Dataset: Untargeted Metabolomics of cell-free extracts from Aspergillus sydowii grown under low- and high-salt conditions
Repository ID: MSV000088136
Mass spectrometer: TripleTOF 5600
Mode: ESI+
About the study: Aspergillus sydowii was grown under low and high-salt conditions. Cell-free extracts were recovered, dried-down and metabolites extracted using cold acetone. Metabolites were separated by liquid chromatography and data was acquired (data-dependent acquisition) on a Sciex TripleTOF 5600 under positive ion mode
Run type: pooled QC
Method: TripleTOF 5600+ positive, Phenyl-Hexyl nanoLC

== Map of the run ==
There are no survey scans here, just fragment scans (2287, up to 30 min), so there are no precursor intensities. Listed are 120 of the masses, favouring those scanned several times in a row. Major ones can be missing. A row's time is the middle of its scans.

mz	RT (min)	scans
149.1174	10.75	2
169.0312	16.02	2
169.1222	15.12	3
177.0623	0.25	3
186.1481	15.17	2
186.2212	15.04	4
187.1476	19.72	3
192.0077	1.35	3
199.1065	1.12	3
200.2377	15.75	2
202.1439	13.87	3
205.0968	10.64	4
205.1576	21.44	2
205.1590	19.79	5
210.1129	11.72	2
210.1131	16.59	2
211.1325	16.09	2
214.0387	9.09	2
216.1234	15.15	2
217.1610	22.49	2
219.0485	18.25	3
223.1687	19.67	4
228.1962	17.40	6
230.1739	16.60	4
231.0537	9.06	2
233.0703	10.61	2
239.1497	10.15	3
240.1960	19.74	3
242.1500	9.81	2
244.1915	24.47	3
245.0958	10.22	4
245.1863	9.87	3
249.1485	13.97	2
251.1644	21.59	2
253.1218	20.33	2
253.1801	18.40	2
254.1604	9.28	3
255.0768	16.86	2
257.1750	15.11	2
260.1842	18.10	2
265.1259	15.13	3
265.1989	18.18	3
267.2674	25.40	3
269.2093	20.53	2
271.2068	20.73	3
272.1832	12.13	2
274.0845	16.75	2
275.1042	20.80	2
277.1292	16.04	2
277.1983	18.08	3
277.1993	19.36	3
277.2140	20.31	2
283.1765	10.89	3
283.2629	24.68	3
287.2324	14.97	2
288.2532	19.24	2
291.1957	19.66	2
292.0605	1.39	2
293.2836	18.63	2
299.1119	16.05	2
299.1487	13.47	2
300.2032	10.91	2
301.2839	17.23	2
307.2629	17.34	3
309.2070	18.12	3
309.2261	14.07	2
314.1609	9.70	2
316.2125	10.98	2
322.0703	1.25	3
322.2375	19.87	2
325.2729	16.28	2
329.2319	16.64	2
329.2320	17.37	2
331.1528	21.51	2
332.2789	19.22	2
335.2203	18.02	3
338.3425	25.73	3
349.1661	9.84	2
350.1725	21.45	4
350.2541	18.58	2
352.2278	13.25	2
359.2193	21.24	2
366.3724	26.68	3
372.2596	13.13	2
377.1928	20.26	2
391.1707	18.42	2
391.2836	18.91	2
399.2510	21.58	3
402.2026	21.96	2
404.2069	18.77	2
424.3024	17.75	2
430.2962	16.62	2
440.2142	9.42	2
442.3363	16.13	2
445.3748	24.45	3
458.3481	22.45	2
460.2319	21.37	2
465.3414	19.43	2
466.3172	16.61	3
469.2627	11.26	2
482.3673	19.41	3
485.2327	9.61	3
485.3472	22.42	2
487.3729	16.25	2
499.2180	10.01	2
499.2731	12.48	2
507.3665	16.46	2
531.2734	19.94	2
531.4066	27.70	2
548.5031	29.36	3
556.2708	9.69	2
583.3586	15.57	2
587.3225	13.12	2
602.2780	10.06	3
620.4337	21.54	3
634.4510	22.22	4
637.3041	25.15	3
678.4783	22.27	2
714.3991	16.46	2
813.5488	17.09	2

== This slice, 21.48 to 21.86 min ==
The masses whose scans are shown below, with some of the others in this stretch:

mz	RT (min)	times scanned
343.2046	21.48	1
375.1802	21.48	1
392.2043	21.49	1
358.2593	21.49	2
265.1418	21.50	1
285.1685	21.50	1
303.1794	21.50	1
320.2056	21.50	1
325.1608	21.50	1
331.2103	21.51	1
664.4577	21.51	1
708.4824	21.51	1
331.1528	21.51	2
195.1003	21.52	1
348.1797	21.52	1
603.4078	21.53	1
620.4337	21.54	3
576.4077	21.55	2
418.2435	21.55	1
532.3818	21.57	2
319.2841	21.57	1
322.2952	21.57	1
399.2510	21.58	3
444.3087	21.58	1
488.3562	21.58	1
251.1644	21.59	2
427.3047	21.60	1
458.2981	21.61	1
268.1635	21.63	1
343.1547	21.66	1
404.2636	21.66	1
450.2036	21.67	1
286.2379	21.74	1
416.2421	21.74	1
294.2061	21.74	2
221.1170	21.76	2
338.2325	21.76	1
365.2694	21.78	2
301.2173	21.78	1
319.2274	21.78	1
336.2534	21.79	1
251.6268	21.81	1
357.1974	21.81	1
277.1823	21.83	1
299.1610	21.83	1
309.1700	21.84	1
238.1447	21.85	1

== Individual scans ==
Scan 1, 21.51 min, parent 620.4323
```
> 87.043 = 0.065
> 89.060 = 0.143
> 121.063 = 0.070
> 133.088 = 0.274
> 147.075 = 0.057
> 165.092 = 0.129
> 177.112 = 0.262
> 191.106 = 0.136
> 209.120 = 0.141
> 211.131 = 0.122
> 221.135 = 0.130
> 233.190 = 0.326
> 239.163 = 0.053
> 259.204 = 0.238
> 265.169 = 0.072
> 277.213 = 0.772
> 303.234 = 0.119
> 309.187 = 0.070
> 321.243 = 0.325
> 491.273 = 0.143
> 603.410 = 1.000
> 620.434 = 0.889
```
Likely formula C32H58O10 ([M+NH4]+, ion C32H62NO10+).
Peak assignments:
- m/z 620.434 C32H62NO10+ (precursor)
- m/z 603.410 C32H59O10+ loss of NH3
- m/z 321.243 C20H33O3+
- m/z 309.187 C21H25O2+
- m/z 303.234 C20H31O2+
- m/z 259.204 C18H27O+
- m/z 239.163 C14H23O3+
- m/z 233.190 C16H25O+
- m/z 221.135 C17H17+
- m/z 191.106 C12H15O2+
- m/z 177.112 C8H17O4+
- m/z 165.092 C10H13O2+
- m/z 133.088 C6H13O3+
- m/z 89.060 C4H9O2+
- m/z 87.043 C4H7O2+
Chance of each structure for C32H58O10 [M+NH4]+:
- CCCCCCCCc1ccc(OCCOCCOCCOCCOCCOCCOCCOCCOCCO)cc1 43%
- CC(C)CCCCCc1ccc(OCCOCCOCCOCCOCCOCCOCCOCCOCCO)cc1 9%
- CCCCCCCCc1ccccc1OCCOCCOCCOCCOCCOCCOCCOCCOCCO 5%
- something else 43%

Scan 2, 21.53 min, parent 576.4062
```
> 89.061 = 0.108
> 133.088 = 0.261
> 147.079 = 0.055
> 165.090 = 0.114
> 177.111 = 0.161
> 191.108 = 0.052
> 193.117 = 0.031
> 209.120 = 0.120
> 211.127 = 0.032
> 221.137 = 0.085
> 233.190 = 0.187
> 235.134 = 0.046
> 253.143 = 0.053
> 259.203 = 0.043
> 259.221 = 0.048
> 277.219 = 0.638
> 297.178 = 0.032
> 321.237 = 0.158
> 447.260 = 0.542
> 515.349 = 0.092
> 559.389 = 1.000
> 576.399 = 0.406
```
Likely Anapoe-X-114, CC(C)(C)CC(C)(C)c1ccc(OCCOCCOCCOCCOCCOCCOCCOCCO)cc1 (C30H54O9, [M+NH4]+).
Peak assignments:
- m/z 559.389 C30H55O9+ loss of NH3
- m/z 447.260 C22H39O9+ (piece *c1ccc(OCCOCCOCCOCCOCCOCCOCCOCCO)cc1)
- m/z 277.219 C18H29O2+ (piece *CCOCCOc1ccc(C(C)(C)CC(C)(C)C)cc1)
- m/z 253.143 C14H21O4+
- m/z 235.134 C14H19O3+
- m/z 233.190 C16H25O+ (piece *CCOc1ccc(C(C)(C)CC(C)(C)C)cc1)
- m/z 209.120 C12H17O3+
- m/z 191.108 C12H15O2+
- m/z 177.111 C8H17O4+ (piece *CCOCCOCCOCCO)
- m/z 165.090 C10H13O2+
- m/z 133.088 C6H13O3+ (piece *CCOCCOCCO)
- m/z 89.061 C4H9O2+ (piece *CCOCCO)
Chance of each structure for C30H54O9 [M+NH4]+:
- Anapoe-X-114, CC(C)(C)CC(C)(C)c1ccc(OCCOCCOCCOCCOCCOCCOCCOCCO)cc1 71%
- CCCCCCCCc1ccc(OCCOCCOCCOCCOCCOCCOCCOCCO)cc1 4%
- something else 25%

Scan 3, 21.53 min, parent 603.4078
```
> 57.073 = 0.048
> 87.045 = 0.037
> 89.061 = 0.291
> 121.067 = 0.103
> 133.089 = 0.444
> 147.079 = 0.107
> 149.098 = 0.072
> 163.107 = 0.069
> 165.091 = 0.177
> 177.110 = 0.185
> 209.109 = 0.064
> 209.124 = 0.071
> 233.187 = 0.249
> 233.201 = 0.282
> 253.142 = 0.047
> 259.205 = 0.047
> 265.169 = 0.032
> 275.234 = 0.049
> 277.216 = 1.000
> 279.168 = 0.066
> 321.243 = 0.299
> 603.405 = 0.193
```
Appears at about the same time as scan 1, and together they fit one molecule, C32H58O10, as [M+NH4]+ there and [M+H]+ here. So this ion is probably C32H59O10+.
Peak assignments:
- m/z 321.243 C20H33O3+
- m/z 277.216 C18H29O2+
- m/z 259.205 C18H27O+
- m/z 253.142 C14H21O4+
- m/z 165.091 C10H13O2+
- m/z 89.061 C4H9O2+

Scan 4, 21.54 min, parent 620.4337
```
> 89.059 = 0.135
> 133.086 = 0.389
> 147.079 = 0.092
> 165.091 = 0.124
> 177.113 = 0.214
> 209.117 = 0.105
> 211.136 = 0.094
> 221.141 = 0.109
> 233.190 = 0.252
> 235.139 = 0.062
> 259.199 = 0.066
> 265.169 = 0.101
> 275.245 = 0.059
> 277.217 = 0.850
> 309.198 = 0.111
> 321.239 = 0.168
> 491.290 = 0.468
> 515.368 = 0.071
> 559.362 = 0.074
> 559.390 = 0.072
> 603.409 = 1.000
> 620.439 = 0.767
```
Tentatively Igepal CA, CC(C)(C)CC(C)(C)c1ccc(OCCOCCOCCOCCOCCOCCOCCOCCOCCO)cc1 (C32H58O10, [M+NH4]+).
Peak assignments:
- m/z 620.439 C32H62NO10+ (precursor)
- m/z 603.409 C32H59O10+ loss of NH3
- m/z 559.390 C30H55O9+ loss of C2H7NO
- m/z 491.290 C24H43O10+ loss of C8H19N
- m/z 277.217 C18H29O2+
- m/z 233.190 C16H25O+
- m/z 209.117 C12H17O3+
- m/z 177.113 C8H17O4+
- m/z 165.091 C10H13O2+
- m/z 133.086 C6H13O3+
- m/z 89.059 C4H9O2+
Chance of each structure for C32H58O10 [M+NH4]+:
- Igepal CA, CC(C)(C)CC(C)(C)c1ccc(OCCOCCOCCOCCOCCOCCOCCOCCOCCO)cc1 55%
- CCCCCCCCc1ccc(OCCOCCOCCOCCOCCOCCOCCOCCOCCO)cc1 13%
- something else 32%

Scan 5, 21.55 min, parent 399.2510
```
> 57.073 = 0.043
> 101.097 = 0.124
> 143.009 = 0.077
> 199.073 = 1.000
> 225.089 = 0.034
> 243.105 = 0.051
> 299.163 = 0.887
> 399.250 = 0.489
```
[M+H]+ of Tri(butoxyethyl)phosphate (C18H39O7P); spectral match. O(CCOCCCC)P(=O)(OCCOCCCC)OCCOCCCC.
Peak assignments:
- m/z 399.250 C18H40O7P+ (precursor)
- m/z 299.163 C12H28O6P+ (piece *OP(=O)(OCCOCCCC)OCCOCCCC)
- m/z 225.089 C8H18O5P+ loss of C10H22O2
- m/z 199.073 C6H16O5P+
- m/z 101.097 C6H13O+ (piece *CCOCCCC)

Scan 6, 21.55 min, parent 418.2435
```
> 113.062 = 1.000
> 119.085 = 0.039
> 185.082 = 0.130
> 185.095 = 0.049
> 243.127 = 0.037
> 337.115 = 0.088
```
Likely formula C20H32O8 ([M+NH4]+, ion C20H36NO8+).
Peak assignments:
- m/z 185.082 C9H13O4+
- m/z 113.062 C6H9O2+

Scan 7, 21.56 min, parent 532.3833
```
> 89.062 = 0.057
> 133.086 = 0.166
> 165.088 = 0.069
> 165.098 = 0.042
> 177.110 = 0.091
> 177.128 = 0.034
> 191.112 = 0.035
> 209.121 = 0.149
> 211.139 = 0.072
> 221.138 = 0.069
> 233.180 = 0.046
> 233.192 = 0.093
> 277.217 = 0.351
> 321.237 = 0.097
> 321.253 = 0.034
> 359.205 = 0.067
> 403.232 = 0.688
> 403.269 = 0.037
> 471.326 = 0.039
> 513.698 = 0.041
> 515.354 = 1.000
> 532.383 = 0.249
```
The ion is C28H54NO8+. Likely class: Benzene and substituted derivatives.
Peak assignments:
- m/z 532.383 C28H54NO8+ (precursor)
- m/z 403.232 C20H35O8+ loss of C8H19N
- m/z 359.205 C18H31O7+ loss of C10H23NO
- m/z 277.217 C18H29O2+
- m/z 233.192 C16H25O+

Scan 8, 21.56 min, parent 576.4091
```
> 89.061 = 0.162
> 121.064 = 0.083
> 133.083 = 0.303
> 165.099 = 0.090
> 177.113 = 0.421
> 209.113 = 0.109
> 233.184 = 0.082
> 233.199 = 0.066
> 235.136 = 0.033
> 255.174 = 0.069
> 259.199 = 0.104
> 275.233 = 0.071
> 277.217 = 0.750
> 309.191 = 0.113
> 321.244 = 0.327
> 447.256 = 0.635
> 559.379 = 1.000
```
The ion is C30H58NO9+.

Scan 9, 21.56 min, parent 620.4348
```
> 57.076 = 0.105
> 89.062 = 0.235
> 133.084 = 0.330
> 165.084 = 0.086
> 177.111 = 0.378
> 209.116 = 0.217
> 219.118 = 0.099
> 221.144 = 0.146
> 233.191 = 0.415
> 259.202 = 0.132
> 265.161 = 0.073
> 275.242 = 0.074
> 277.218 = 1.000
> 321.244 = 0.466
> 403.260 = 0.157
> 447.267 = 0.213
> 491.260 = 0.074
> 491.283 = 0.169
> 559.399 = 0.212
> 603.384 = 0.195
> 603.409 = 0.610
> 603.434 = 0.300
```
Best ion formula, uncertain: C32H62NO10+. Likely class: Phenol ethers.
Peak assignments:
- m/z 603.409 C32H59O10+ loss of NH3
- m/z 491.283 C24H43O10+ loss of C8H19N
- m/z 321.244 C20H33O3+
- m/z 277.218 C18H29O2+
- m/z 265.161 C19H21O+
- m/z 233.191 C16H25O+
- m/z 219.118 C17H15+
- m/z 177.111 C8H17O4+

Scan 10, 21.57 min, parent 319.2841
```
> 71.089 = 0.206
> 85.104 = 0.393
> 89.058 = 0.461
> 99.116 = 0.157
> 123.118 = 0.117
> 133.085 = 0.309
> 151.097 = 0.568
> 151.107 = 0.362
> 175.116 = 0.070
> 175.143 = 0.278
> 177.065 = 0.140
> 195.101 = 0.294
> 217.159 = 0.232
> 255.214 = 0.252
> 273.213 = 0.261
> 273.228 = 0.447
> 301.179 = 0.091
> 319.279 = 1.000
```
Tentatively Triethylene Glycol Monododecyl Ether, CCCCCCCCCCCCOCCOCCOCCO or a related isomer (C18H38O4, [M+H]+).

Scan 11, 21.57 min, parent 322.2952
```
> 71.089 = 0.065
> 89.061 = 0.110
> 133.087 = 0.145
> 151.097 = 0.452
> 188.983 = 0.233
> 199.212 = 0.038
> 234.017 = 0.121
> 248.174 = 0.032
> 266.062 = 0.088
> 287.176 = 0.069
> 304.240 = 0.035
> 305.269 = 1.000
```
Best ion formula, uncertain: C17H40NO4+. Another ion of the same compound would help confirm this.
Peak assignments:
- m/z 305.269 C17H37O4+ loss of NH3
- m/z 151.097 C6H15O4+ loss of C11H25N

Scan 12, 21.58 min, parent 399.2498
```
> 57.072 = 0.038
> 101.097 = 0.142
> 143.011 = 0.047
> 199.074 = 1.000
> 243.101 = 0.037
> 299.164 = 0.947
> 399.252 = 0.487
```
Neutral formula C18H39O7P ([M+H]+); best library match Tri(butoxyethyl)phosphate, SMILES CCCCOCCOP(=O)(OCCOCCCC)OCCOCCCC.
Peak assignments:
- m/z 399.252 C18H40O7P+ (precursor)
- m/z 299.164 C12H28O6P+ (piece *OP(=O)(OCCOCCCC)OCCOCCCC)
- m/z 243.101 C8H20O6P+ loss of C10H20O
- m/z 199.074 C6H16O5P+
- m/z 143.011 C2H8O5P+
- m/z 101.097 C6H13O+ (piece *CCOCCCC)

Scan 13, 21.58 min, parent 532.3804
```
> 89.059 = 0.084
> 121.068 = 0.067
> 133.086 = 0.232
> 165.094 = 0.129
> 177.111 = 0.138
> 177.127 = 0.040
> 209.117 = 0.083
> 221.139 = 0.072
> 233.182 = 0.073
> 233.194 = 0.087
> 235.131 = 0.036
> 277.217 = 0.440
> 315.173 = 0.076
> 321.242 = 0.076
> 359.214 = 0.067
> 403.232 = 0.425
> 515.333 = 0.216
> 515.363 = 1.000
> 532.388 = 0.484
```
Likely CC(C)(C)CC(C)(C)c1ccc(OCCOCCOCCOCCOCCOCCOCCO)cc1 (C28H50O8, [M+NH4]+).
Peak assignments:
- m/z 532.388 C28H54NO8+ (precursor)
- m/z 515.363 C28H51O8+ loss of NH3
- m/z 403.232 C20H35O8+ (piece *c1ccc(OCCOCCOCCOCCOCCOCCOCCO)cc1)
- m/z 277.217 C18H29O2+ (piece *CCOCCOc1ccc(C(C)(C)CC(C)(C)C)cc1)
- m/z 209.117 C12H17O3+
- m/z 177.127 C12H17O+
Chance of each structure for C28H50O8 [M+NH4]+:
- CC(C)(C)CC(C)(C)c1ccc(OCCOCCOCCOCCOCCOCCOCCO)cc1 71%
- CCCCCC(C)(C)c1ccc(OCCOCCOCCOCCOCCOCCOCCO)cc1 3%
- something else 26%

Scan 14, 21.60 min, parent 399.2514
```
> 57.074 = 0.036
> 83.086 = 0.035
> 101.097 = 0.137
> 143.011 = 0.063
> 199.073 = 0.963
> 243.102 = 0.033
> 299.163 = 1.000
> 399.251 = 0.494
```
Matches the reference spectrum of Tri(butoxyethyl)phosphate. Formula C18H39O7P, ion [M+H]+, structure C(C)CCOCCOP(=O)(OCCOCCCC)OCCOCCCC.
Peak assignments:
- m/z 399.251 C18H40O7P+ (precursor)
- m/z 299.163 C12H28O6P+ (piece *OP(=O)(OCCOCCCC)OCCOCCCC)
- m/z 243.102 C8H20O6P+ loss of C10H20O
- m/z 199.073 C6H16O5P+
- m/z 143.011 C2H8O5P+
- m/z 101.097 C6H13O+ (piece *CCOCCCC)
- m/z 83.086 C6H11+

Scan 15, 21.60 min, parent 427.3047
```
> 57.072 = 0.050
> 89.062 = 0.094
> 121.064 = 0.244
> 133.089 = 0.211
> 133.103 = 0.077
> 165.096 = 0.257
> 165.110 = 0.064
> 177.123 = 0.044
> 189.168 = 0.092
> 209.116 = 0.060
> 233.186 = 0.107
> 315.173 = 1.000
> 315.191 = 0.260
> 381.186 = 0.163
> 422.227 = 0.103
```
Best ion formula, uncertain: C24H43O6+. Another ion of the same compound would help confirm this.

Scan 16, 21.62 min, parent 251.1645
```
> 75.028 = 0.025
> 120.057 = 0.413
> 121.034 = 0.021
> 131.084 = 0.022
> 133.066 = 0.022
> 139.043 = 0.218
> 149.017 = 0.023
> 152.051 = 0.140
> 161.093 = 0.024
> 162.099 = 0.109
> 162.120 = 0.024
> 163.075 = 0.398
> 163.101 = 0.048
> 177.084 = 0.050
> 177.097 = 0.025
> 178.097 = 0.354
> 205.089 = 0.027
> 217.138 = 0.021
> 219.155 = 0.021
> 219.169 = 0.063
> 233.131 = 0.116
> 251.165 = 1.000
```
Best ion formula, uncertain: C15H23O3+. Another ion of the same compound would help confirm this.

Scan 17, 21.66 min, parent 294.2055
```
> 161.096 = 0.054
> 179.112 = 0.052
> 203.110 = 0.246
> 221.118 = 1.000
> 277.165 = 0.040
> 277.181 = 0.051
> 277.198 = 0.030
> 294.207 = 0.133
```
The ion is C17H28NO3+.
Peak assignments:
- m/z 294.207 C17H28NO3+ (precursor)
- m/z 277.181 C17H25O3+ loss of NH3
- m/z 221.118 C13H17O3+ loss of C4H11N
- m/z 161.096 C11H13O+ loss of C6H15NO2

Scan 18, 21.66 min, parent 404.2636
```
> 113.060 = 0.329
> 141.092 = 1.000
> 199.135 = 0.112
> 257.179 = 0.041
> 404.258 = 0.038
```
Likely formula C20H34O7 ([M+NH4]+, ion C20H38NO7+).
Peak assignments:
- m/z 199.135 C11H19O3+
- m/z 141.092 C8H13O2+
- m/z 113.060 C6H9O2+
Chance of each structure for C20H34O7 [M+NH4]+:
- C=CC(=O)OC(C)COC(C)COC(C)COC(C)CC(C)OC(=O)C=C (in silico) 13%
- something else 87%

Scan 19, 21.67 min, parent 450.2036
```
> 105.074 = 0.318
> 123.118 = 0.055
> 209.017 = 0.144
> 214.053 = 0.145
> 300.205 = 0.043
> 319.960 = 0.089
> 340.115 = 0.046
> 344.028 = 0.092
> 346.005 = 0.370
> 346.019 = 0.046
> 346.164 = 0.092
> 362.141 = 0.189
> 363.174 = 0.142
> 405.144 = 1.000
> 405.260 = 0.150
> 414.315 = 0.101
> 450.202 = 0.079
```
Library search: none. No formula scored well. Precursor loses C2H7N to 405.144. By mass alone: 123.118 C9H15+.

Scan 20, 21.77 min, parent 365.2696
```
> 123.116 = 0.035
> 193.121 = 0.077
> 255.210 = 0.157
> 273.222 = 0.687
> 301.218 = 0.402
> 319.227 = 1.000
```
The ion is C22H37O4+. Likely class: Prenol lipids.
Peak assignments:
- m/z 319.227 C20H31O3+ loss of C2H6O
- m/z 301.218 C20H29O2+
- m/z 273.222 C19H29O+ loss of C3H8O3
- m/z 255.210 C19H27+

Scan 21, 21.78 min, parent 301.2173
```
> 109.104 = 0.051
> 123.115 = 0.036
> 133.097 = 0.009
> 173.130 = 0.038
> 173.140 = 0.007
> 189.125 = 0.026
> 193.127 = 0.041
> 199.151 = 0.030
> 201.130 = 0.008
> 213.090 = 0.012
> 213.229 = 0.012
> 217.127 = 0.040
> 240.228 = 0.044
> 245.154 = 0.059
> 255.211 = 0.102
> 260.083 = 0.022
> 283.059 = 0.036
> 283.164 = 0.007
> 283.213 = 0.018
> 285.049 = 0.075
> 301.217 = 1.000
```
The ion is C20H29O2+.

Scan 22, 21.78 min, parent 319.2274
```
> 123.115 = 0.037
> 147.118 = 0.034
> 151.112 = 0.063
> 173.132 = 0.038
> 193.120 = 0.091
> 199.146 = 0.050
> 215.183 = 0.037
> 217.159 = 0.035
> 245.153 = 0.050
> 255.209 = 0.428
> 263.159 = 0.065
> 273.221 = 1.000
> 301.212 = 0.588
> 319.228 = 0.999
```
Best ion formula, uncertain: C20H31O3+. Another ion of the same compound would help confirm this.

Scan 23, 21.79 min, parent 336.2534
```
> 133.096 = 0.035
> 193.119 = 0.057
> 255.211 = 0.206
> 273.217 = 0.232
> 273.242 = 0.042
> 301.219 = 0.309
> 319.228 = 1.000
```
Tentatively Isosteviol, CC12CCC3C(CCC4C(C)(C(=O)O)CCCC34C)(CC1=O)C2 (C20H30O3, [M+NH4]+).
Peak assignments:
- m/z 319.228 C20H31O3+ loss of NH3
- m/z 301.219 C20H29O2+ loss of H2O + NH3
- m/z 255.211 C19H27+
Chance of each structure for C20H30O3 [M+NH4]+:
- Isosteviol, CC12CCC3C(CCC4C(C)(C(=O)O)CCCC34C)(CC1=O)C2 60%
- something else 40%

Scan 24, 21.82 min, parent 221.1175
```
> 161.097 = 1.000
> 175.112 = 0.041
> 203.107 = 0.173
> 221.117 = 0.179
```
The ion is C13H17O3+.
Peak assignments:
- m/z 221.117 C13H17O3+ (precursor)
- m/z 203.107 C13H15O2+ loss of H2O
- m/z 175.112 C12H15O+ loss of CH2O2
- m/z 161.097 C11H13O+ loss of C2H4O2

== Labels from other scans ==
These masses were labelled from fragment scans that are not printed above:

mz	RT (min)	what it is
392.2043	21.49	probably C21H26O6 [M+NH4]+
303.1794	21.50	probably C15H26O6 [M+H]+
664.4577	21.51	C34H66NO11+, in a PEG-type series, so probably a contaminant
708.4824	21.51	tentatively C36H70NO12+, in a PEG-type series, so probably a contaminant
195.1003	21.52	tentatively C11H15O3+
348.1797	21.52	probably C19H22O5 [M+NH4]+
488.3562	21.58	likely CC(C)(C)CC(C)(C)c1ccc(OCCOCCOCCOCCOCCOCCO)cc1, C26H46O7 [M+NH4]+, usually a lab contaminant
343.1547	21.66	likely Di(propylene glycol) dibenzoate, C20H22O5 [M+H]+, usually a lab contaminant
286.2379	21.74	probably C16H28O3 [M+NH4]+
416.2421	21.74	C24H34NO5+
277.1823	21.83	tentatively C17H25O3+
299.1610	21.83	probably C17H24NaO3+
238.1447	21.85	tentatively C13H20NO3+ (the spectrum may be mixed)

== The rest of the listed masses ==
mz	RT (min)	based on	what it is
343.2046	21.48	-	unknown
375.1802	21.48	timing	probably [M+H]+ of the molecule that gives 392.2043 (C21H26O6)
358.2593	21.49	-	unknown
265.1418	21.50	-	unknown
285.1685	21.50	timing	probably [M+H-H2O]+ of the molecule that gives 303.1794 (C15H26O6)
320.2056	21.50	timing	probably [M+NH4]+ of the molecule that gives 303.1794 (C15H26O6)
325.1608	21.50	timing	probably [M+Na]+ of the molecule that gives 303.1794 (C15H26O6)
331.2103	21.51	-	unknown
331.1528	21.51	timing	probably [M+H]+ of the molecule that gives 348.1797 (C19H22O5)
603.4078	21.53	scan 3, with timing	probably [M+H]+ of the molecule that gives 620.4337 (tentatively Igepal CA), usually a lab contaminant
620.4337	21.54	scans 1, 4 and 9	tentatively Igepal CA, C32H58O10 [M+NH4]+, usually a lab contaminant
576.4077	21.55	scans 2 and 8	likely Anapoe-X-114, C30H54O9 [M+NH4]+, usually a lab contaminant
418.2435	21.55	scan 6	probably C20H32O8 [M+NH4]+
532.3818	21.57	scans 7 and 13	likely CC(C)(C)CC(C)(C)c1ccc(OCCOCCOCCOCCOCCOCCOCCO)cc1, C28H50O8 [M+NH4]+, usually a lab contaminant
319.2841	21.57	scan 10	tentatively Triethylene Glycol Monododecyl Ether or an isomer, C18H38O4 [M+H]+, usually a lab contaminant
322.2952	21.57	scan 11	tentatively C17H40NO4+
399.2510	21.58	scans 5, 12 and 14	putatively Tri(butoxyethyl)phosphate, C18H39O7P [M+H]+, usually a lab contaminant
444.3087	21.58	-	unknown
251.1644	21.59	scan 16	tentatively C15H23O3+
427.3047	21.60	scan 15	tentatively C24H43O6+
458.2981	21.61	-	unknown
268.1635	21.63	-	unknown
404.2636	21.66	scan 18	probably C20H34O7 [M+NH4]+
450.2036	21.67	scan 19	unknown
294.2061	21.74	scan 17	C17H28NO3+
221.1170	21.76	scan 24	C13H17O3+
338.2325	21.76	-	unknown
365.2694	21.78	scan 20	C22H37O4+
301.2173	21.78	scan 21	probably C20H29O2+
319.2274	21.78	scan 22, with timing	probably [M+H]+ of the molecule that gives 336.2534 (tentatively Isosteviol)
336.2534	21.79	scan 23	tentatively Isosteviol, C20H30O3 [M+NH4]+
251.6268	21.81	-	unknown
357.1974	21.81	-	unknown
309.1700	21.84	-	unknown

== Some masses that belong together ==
- At 21.49 min, 2 masses probably come from one molecule, C21H26O6: 392.2043 [M+NH4]+ and 375.1802 [M+H]+.
- At 21.50 min, 4 masses probably come from one molecule, C15H26O6: 303.1794 [M+H]+, 325.1608 [M+Na]+, 320.2056 [M+NH4]+ and 285.1685 [M+H-H2O]+.
- At 21.52 min, 2 masses probably come from one molecule, C19H22O5: 348.1797 [M+NH4]+ and 331.1528 [M+H]+.
- At 21.54 min, 2 masses probably come from one molecule, tentatively Igepal CA (C32H58O10), usually a lab contaminant: 620.4337 [M+NH4]+ and 603.4078 [M+H]+.
- At 21.79 min, 2 masses probably come from one molecule, tentatively Isosteviol (C20H30O3): 336.2534 [M+NH4]+ and 319.2274 [M+H]+.